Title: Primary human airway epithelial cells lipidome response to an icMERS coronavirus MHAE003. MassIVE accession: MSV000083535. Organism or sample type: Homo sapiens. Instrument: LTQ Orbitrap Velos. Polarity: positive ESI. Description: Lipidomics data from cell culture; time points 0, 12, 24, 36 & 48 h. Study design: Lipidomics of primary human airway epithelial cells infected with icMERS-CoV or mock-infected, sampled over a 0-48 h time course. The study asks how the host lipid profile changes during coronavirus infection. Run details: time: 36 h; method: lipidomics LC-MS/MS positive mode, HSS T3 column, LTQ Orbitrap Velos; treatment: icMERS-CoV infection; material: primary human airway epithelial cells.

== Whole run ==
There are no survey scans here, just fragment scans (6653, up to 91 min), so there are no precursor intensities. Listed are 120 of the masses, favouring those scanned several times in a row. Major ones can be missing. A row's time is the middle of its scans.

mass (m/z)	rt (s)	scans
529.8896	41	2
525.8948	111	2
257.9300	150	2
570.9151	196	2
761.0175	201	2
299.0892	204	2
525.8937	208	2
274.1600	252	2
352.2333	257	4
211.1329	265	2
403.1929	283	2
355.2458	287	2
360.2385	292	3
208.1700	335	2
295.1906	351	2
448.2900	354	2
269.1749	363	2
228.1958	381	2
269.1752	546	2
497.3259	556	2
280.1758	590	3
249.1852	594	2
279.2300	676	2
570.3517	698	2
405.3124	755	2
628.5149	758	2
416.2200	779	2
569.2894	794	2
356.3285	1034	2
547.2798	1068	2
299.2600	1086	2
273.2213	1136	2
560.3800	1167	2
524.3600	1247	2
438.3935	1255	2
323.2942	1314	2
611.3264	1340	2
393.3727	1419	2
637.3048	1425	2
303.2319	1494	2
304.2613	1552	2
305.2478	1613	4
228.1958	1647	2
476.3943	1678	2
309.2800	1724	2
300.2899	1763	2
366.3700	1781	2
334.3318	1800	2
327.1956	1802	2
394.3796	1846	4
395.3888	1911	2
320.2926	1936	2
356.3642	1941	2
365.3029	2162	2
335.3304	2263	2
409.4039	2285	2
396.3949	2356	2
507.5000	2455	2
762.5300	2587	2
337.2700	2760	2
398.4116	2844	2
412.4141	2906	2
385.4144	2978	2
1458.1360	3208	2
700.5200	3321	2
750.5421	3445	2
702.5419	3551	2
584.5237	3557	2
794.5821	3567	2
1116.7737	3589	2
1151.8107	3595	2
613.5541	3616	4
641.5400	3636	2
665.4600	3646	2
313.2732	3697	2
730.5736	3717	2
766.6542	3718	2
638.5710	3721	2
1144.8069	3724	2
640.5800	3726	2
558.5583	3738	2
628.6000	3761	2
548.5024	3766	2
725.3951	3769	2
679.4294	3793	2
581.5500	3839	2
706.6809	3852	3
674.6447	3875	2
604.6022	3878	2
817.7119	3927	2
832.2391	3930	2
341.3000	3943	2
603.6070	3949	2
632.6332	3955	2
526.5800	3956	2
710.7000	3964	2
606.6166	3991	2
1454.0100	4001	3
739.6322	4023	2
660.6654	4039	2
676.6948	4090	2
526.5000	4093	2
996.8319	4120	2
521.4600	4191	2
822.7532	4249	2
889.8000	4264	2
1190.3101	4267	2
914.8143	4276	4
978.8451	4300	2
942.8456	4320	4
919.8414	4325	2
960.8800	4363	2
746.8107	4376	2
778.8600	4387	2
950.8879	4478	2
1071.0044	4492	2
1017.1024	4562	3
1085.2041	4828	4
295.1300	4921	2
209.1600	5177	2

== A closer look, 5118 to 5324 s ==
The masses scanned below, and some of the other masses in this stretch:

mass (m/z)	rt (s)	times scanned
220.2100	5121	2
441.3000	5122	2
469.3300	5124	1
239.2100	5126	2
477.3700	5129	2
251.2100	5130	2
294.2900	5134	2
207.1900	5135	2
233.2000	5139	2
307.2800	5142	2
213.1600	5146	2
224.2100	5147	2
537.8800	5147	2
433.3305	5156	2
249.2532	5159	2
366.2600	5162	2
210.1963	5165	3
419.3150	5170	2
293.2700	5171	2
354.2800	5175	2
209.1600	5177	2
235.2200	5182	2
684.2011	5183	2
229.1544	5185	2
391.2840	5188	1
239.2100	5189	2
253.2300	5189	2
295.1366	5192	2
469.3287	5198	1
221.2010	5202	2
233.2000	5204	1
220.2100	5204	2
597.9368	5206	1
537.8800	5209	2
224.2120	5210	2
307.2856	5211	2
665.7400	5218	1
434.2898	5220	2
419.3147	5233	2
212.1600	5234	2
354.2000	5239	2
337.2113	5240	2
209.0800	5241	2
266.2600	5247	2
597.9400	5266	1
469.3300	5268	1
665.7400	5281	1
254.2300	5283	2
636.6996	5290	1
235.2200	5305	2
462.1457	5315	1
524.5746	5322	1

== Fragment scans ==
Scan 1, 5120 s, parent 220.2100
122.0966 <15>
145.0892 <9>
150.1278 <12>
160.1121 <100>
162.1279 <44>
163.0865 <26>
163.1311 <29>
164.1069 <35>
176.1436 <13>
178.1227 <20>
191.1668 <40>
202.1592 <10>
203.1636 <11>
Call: Unknown.

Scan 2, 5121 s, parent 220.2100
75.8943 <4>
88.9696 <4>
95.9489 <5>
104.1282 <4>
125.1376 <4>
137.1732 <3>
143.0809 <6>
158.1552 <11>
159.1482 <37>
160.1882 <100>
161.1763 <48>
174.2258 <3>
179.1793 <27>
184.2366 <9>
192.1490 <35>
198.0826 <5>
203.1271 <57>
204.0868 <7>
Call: Mass differences fit C2H4O2 to 160.1882.

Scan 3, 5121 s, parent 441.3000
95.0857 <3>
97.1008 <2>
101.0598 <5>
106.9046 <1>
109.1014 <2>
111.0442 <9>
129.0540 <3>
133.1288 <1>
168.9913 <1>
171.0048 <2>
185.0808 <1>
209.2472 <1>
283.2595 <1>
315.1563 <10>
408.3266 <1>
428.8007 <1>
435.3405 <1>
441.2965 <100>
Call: Tentatively Diisononyl phthalate, CC(C)CCCCCCOC(=O)c1ccccc1C(=O)OCCCCCCC(C)C or a related isomer (C26H42O4, [M+Na]+).
Possible structures for C26H42O4 [M+Na]+ (probability):
- Diisononyl phthalate, CC(C)CCCCCCOC(=O)c1ccccc1C(=O)OCCCCCCC(C)C 31%
- not listed 69%
Annotated peaks:
- 95.0857 = C7H11+
- 97.1008 = C7H13+
- 101.0598 = C5H9O2+
- 109.1014 = C8H13+
- 111.0442 = C6H7O2+
- 129.0540 = C6H9O3+
- 185.0808 = C9H13O4+
- 315.1563 = C17H24NaO4+
- 441.2965 = C26H42NaO4+ precursor

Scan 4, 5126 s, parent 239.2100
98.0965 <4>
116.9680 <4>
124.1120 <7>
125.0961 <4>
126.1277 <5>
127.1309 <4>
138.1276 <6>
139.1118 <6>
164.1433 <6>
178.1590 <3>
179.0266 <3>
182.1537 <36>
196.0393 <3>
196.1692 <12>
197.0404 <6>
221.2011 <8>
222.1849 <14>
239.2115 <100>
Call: Ion C14H27N2O+, likely [M+H]+ of C14H26N2O; structure open.
Annotated peaks:
- 98.0965 = C6H12N+
- 124.1120 = C8H14N+
- 125.0961 = C8H13O+
- 126.1277 = C8H16N+
- 138.1276 = C9H16N+
- 139.1118 = C9H15O+
- 164.1433 = C11H18N+ loss of C3H9NO
- 178.1590 = C12H20N+ loss of C2H7NO
- 182.1537 = C11H20NO+ loss of C3H7N
- 196.1692 = C12H22NO+ loss of C2H5N
- 221.2011 = C14H25N2+ loss of H2O
- 222.1849 = C14H24NO+ loss of NH3
- 239.2115 = C14H27N2O+ precursor

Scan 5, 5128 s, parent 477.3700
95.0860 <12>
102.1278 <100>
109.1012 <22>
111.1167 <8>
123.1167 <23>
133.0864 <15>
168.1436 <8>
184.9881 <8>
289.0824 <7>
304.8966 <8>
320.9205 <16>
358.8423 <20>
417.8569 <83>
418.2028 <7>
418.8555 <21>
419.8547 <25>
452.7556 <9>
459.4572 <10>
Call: By mass alone: 123.1167 C9H15+, 111.1167 C8H15+, 109.1012 C8H13+, 102.1278 C6H16N+, 95.0860 C7H11+.

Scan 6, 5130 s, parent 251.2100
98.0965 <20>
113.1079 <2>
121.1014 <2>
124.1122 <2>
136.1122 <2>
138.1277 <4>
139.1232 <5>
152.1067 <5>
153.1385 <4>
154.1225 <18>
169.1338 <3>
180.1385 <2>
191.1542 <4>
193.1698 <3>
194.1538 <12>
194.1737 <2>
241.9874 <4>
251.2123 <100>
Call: Formula candidates: C15H27N2O+, score 0.74. If right, neutral C15H26N2O, [M+H]+. Assuming C15H27N2O+: fragments: 194.1538 C12H20NO+, 193.1698 C12H21N2+, 191.1542 C12H19N2+, 180.1385 C11H18NO+, 169.1338 C9H17N2O+, 154.1225 C9H16NO+, 153.1385 C9H17N2+, 152.1067 C9H14NO+, 139.1232 C8H15N2+, 138.1277 C9H16N+, 136.1122 C9H14N+, 124.1122 C8H14N+, 121.1014 C9H13+, 113.1079 C6H13N2+, 98.0965 C6H12N+.

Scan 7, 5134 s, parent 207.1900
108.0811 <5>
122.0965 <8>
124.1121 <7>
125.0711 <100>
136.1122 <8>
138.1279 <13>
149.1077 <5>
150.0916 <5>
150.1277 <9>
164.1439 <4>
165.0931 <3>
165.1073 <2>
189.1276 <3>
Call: No annotation.

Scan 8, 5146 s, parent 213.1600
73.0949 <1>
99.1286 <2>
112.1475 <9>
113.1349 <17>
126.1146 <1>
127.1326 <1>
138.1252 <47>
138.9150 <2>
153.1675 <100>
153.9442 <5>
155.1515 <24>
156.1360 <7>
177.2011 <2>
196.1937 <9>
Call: Ion formula C11H21N2O2+; adduct and structure open. A better scan would help confirm this. Much of the strong signal is not assigned to this ion.

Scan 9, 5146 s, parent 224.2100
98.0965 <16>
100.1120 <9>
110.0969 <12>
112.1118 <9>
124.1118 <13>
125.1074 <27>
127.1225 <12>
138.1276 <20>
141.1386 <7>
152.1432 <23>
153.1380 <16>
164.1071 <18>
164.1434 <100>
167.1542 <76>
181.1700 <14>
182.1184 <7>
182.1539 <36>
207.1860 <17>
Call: Ion C13H26N3+, likely [M+H]+ of C13H25N3; structure open.
Possible structures for C13H25N3 [M+H]+ (probability):
- CC(C)C1N2CC3(C)CN1CC(C)(C2)C3N 11%
- not listed 89%
Annotated peaks:
- 98.0965 = C6H12N+
- 100.1120 = C6H14N+
- 110.0969 = C7H12N+
- 112.1118 = C7H14N+
- 124.1118 = C8H14N+
- 125.1074 = C7H13N2+ loss of C6H13N
- 127.1225 = C7H15N2+ loss of C6H11N
- 138.1276 = C9H16N+ loss of C4H10N2
- 141.1386 = C8H17N2+ loss of C5H9N
- 152.1432 = C10H18N+ loss of C3H8N2
- 153.1380 = C9H17N2+ loss of C4H9N
- 164.1434 = C11H18N+ loss of C2H8N2
- 167.1542 = C10H19N2+ loss of C3H7N
- 181.1700 = C11H21N2+ loss of C2H5N
- 207.1860 = C13H23N2+ loss of NH3

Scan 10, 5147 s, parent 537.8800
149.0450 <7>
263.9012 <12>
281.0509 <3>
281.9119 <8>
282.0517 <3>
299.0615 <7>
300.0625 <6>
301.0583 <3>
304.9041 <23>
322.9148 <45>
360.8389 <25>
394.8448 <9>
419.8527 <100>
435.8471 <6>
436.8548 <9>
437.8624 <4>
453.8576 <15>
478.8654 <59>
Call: Likely inorganic or metal-containing ion.

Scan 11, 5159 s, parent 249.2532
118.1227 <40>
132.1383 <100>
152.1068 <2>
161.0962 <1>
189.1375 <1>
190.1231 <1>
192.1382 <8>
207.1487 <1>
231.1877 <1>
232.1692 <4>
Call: By mass alone: 132.1383 C7H18NO+, 118.1227 C6H16NO+.

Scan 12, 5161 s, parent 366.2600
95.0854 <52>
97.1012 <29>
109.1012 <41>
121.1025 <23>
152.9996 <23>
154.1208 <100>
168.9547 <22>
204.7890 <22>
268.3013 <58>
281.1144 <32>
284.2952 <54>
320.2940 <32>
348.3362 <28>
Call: By mass alone: 109.1012 C8H13+, 97.1012 C7H13+, 95.0854 C7H11+.

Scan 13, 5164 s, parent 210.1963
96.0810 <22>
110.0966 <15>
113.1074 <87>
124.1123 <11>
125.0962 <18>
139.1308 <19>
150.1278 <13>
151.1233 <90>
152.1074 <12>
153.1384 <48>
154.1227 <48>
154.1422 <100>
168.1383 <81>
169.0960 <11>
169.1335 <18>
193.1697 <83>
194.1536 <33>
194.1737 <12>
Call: Ion formula C12H24N3+; adduct and structure open. A better scan would help confirm this.

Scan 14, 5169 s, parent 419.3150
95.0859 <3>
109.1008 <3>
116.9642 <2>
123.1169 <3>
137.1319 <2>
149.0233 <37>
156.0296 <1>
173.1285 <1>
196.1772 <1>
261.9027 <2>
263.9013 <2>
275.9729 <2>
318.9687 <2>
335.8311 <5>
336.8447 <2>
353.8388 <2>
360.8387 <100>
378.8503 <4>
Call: Ion C26H43O4+, likely [M+H]+ of C26H42O4; structure open. Much of the strong signal is not assigned to this ion.

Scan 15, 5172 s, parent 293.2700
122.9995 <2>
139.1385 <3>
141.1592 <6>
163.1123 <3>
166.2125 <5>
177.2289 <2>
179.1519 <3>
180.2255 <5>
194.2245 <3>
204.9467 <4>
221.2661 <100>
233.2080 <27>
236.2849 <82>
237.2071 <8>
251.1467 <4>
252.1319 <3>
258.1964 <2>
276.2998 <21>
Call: Ion formula C17H33N4+; adduct and structure open. A better scan would help confirm this. Much of the strong signal is not assigned to this ion.

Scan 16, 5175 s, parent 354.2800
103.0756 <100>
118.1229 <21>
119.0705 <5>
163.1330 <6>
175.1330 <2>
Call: By mass alone: 163.1330 C8H19O3+, 119.0705 C5H11O3+, 118.1229 C6H16NO+.

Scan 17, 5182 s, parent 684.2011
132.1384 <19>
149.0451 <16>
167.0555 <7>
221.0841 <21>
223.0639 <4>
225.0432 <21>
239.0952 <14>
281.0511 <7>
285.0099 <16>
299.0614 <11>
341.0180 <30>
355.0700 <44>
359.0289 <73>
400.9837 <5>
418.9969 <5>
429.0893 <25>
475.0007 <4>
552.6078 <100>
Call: Likely siloxane background ion.

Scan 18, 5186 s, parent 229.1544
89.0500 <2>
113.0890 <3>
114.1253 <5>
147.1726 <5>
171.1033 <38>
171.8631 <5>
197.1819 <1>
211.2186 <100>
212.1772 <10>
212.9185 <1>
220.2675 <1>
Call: Ion formula C11H21N2O3+; adduct and structure open. A better scan would help confirm this. Much of the strong signal is not assigned to this ion.

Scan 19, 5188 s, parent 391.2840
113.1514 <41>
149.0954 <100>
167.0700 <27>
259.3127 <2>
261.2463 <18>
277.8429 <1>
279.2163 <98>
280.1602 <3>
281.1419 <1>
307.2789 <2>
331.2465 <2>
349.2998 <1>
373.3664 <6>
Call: Tentative composition C24H39O4+. Much of the strong signal is not assigned to this ion.

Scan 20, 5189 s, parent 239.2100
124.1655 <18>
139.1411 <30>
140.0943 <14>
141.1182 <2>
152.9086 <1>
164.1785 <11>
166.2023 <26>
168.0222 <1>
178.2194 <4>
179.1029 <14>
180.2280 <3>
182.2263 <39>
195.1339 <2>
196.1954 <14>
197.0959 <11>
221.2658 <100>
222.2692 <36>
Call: Ion formula C14H27N2O+; adduct and structure open. A better scan would help confirm this. Much of the strong signal is not assigned to this ion.

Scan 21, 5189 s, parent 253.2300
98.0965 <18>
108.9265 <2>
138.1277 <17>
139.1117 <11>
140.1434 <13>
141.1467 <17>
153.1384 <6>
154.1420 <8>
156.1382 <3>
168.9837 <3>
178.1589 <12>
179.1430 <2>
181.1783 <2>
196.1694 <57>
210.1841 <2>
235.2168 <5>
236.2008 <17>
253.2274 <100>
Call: Ion C15H29N2O+, likely [M+H]+ of C15H28N2O; structure open.
Annotated peaks:
- 98.0965 = C6H12N+
- 138.1277 = C9H16N+
- 139.1117 = C9H15O+
- 140.1434 = C9H18N+
- 153.1384 = C9H17N2+
- 156.1382 = C9H18NO+ loss of C6H11N
- 178.1589 = C12H20N+ loss of C3H9NO
- 179.1430 = C12H19O+ loss of C3H10N2
- 196.1694 = C12H22NO+ loss of C3H7N
- 235.2168 = C15H27N2+ loss of H2O
- 236.2008 = C15H26NO+ loss of NH3
- 253.2274 = C15H29N2O+ precursor

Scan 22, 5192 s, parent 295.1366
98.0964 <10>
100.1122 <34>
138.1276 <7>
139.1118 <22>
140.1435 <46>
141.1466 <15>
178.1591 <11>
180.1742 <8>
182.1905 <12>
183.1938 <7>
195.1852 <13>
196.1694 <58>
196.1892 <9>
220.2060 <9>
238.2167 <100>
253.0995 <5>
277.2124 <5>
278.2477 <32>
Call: By mass alone: 100.1122 C6H14N+, 98.0964 C6H12N+.

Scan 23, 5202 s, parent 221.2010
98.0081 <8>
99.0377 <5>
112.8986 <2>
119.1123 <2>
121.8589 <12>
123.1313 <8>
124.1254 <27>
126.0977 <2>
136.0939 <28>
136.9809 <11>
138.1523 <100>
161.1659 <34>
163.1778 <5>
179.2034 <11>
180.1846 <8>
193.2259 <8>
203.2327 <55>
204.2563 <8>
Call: Tentative composition C14H25N2+. This ion alone may not settle the call. Much of the strong signal is not assigned to this ion.

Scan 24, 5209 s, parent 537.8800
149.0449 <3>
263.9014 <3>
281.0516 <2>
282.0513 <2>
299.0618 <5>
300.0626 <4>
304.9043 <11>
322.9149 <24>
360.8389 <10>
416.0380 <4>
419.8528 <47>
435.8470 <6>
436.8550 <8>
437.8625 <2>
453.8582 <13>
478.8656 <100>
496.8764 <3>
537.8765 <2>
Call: Likely inorganic or metal-containing ion.

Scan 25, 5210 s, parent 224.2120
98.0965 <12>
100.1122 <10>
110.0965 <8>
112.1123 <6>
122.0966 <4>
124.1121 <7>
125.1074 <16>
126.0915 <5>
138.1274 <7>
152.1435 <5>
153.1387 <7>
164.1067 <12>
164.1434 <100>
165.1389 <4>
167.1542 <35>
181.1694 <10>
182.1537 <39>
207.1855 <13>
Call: Ion C13H26N3+, likely [M+H]+ of C13H25N3; structure open.
Possible structures for C13H25N3 [M+H]+ (probability):
- CC(C)C1N2CC3(C)CN1CC(C)(C2)C3N 11%
- not listed 89%
Annotated peaks:
- 98.0965 = C6H12N+
- 100.1122 = C6H14N+
- 110.0965 = C7H12N+
- 112.1123 = C7H14N+
- 122.0966 = C8H12N+
- 124.1121 = C8H14N+
- 125.1074 = C7H13N2+ loss of C6H13N
- 138.1274 = C9H16N+ loss of C4H10N2
- 152.1435 = C10H18N+ loss of C3H8N2
- 153.1387 = C9H17N2+ loss of C4H9N
- 164.1434 = C11H18N+ loss of C2H8N2
- 165.1389 = C10H17N2+ loss of C3H9N
- 167.1542 = C10H19N2+ loss of C3H7N
- 181.1694 = C11H21N2+ loss of C2H5N
- 207.1855 = C13H23N2+ loss of NH3

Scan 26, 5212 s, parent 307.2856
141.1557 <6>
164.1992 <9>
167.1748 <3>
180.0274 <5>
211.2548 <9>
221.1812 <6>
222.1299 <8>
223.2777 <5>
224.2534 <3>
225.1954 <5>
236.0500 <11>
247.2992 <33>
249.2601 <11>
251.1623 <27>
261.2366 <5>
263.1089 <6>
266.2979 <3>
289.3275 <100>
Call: Ion formula C18H35N4+; adduct and structure open. A better scan would help confirm this. Much of the strong signal is not assigned to this ion.

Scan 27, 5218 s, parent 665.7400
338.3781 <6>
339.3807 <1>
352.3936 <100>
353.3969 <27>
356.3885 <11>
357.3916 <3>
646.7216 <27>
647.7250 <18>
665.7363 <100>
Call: Likely inorganic or metal-containing ion. A better scan would help confirm this.

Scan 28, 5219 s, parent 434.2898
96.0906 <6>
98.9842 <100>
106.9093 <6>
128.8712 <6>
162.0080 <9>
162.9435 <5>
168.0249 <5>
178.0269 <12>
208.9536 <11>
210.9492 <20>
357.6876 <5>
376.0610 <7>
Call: Tentative composition C25H40NO5+. A better scan would help confirm this. Much of the strong signal is not assigned to this ion.

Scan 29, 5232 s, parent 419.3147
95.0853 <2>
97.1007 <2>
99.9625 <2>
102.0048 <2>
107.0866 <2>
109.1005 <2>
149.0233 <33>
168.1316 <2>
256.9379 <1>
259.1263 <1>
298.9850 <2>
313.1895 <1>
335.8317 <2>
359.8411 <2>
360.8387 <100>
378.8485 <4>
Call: Ion C26H43O4+, likely [M+H]+ of C26H42O4; structure open. Much of the strong signal is not assigned to this ion.

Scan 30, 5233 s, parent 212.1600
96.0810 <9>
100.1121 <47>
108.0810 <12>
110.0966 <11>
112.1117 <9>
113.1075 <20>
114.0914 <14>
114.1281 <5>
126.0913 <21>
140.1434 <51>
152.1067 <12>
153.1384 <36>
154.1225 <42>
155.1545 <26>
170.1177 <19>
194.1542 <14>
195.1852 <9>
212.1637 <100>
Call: No annotation.

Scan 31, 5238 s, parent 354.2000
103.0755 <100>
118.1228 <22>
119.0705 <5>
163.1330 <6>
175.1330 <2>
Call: By mass alone: 163.1330 C8H19O3+, 118.1228 C6H16NO+. Formula candidates: C17H28N3O5+, score 0.10.

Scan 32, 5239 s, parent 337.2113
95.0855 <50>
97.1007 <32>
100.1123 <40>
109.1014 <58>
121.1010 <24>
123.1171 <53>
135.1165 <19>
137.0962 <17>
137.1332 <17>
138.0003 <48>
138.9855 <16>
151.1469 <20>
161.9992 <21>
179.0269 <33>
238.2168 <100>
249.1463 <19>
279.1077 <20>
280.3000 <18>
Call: By mass alone: 137.1332 C10H17+, 135.1165 C10H15+, 123.1171 C9H15+, 121.1010 C9H13+, 109.1014 C8H13+, 100.1123 C6H14N+, 97.1007 C7H13+, 95.0855 C7H11+. Formula candidates: C18H29N2O4+, score 0.12.

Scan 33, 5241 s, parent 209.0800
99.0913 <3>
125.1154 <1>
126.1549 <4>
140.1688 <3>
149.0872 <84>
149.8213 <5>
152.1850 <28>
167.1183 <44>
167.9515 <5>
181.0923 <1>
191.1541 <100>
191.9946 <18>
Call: Tentative composition C11H13O4+. A better scan would help confirm this. Much of the strong signal is not assigned to this ion.

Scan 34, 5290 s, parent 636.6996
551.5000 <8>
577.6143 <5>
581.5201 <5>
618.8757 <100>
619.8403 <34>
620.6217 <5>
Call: Tentative composition C43H90NO+. A better scan would help confirm this.

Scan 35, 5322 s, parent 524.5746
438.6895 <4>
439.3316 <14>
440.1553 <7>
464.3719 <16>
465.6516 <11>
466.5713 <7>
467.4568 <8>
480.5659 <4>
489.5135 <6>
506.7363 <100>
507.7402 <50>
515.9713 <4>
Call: Tentative composition C35H74NO+. A better scan would help confirm this.

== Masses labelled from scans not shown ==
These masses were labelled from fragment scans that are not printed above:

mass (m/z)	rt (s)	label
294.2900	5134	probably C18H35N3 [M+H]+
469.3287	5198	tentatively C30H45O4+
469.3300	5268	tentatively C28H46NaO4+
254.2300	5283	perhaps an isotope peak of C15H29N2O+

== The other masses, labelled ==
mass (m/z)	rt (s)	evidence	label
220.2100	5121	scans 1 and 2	unassigned
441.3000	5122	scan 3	tentatively Diisononyl phthalate or an isomer, C26H42O4 [M+Na]+, usually a lab contaminant
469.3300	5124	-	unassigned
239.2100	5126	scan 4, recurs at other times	probably C14H26N2O [M+H]+ (perhaps background, or a peak's tail)
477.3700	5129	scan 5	unassigned
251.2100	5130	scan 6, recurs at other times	unassigned (perhaps background, or a peak's tail)
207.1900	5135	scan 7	unassigned
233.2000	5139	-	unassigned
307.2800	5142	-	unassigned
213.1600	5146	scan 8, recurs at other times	probably C11H21N2O2+ (the spectrum may be mixed) (perhaps background, or a peak's tail)
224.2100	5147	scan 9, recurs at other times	probably C13H25N3 [M+H]+ (perhaps background, or a peak's tail)
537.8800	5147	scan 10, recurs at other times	probably an inorganic or metal-containing ion (perhaps background, or a peak's tail)
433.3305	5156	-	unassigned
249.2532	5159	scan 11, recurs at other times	unassigned (perhaps background, or a peak's tail)
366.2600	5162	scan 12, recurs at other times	unassigned (perhaps background, or a peak's tail)
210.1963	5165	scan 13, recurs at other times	probably C12H24N3+ (perhaps background, or a peak's tail)
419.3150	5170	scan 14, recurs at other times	probably C26H42O4 [M+H]+ (the spectrum may be mixed) (perhaps background, or a peak's tail)
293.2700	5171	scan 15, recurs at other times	probably C17H33N4+ (the spectrum may be mixed) (perhaps background, or a peak's tail)
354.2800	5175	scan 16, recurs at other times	unassigned (perhaps background, or a peak's tail)
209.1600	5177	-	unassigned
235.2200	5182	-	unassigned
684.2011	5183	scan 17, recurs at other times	probably a siloxane background ion (perhaps background, or a peak's tail)
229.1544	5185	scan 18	probably C11H21N2O3+ (the spectrum may be mixed)
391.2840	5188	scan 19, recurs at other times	tentatively C24H39O4+ (the spectrum may be mixed) (perhaps background, or a peak's tail)
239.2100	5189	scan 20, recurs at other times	probably C14H27N2O+ (the spectrum may be mixed) (perhaps background, or a peak's tail)
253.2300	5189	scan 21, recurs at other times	probably C15H28N2O [M+H]+ (perhaps background, or a peak's tail)
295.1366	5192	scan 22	unassigned
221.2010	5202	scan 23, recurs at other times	tentatively C14H25N2+ (the spectrum may be mixed) (perhaps background, or a peak's tail)
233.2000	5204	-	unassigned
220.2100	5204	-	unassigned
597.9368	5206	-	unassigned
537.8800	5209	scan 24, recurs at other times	probably an inorganic or metal-containing ion (perhaps background, or a peak's tail)
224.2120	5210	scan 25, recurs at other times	probably C13H25N3 [M+H]+ (perhaps background, or a peak's tail)
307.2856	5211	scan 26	probably C18H35N4+ (the spectrum may be mixed)
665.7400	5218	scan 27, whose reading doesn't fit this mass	unassigned
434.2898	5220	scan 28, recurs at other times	tentatively C25H40NO5+ (the spectrum may be mixed) (perhaps background, or a peak's tail)
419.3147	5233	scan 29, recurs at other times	probably C26H42O4 [M+H]+ (the spectrum may be mixed) (perhaps background, or a peak's tail)
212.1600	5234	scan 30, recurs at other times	unassigned (perhaps background, or a peak's tail)
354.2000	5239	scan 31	unassigned
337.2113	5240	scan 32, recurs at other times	unassigned (perhaps background, or a peak's tail)
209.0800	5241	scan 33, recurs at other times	tentatively C11H13O4+ (the spectrum may be mixed) (perhaps background, or a peak's tail)
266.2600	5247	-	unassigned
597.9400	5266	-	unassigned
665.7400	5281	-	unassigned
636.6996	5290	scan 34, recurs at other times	tentatively C43H90NO+ (perhaps background, or a peak's tail)
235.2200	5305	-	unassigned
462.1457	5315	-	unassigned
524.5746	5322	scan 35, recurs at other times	tentatively C35H74NO+ (perhaps background, or a peak's tail)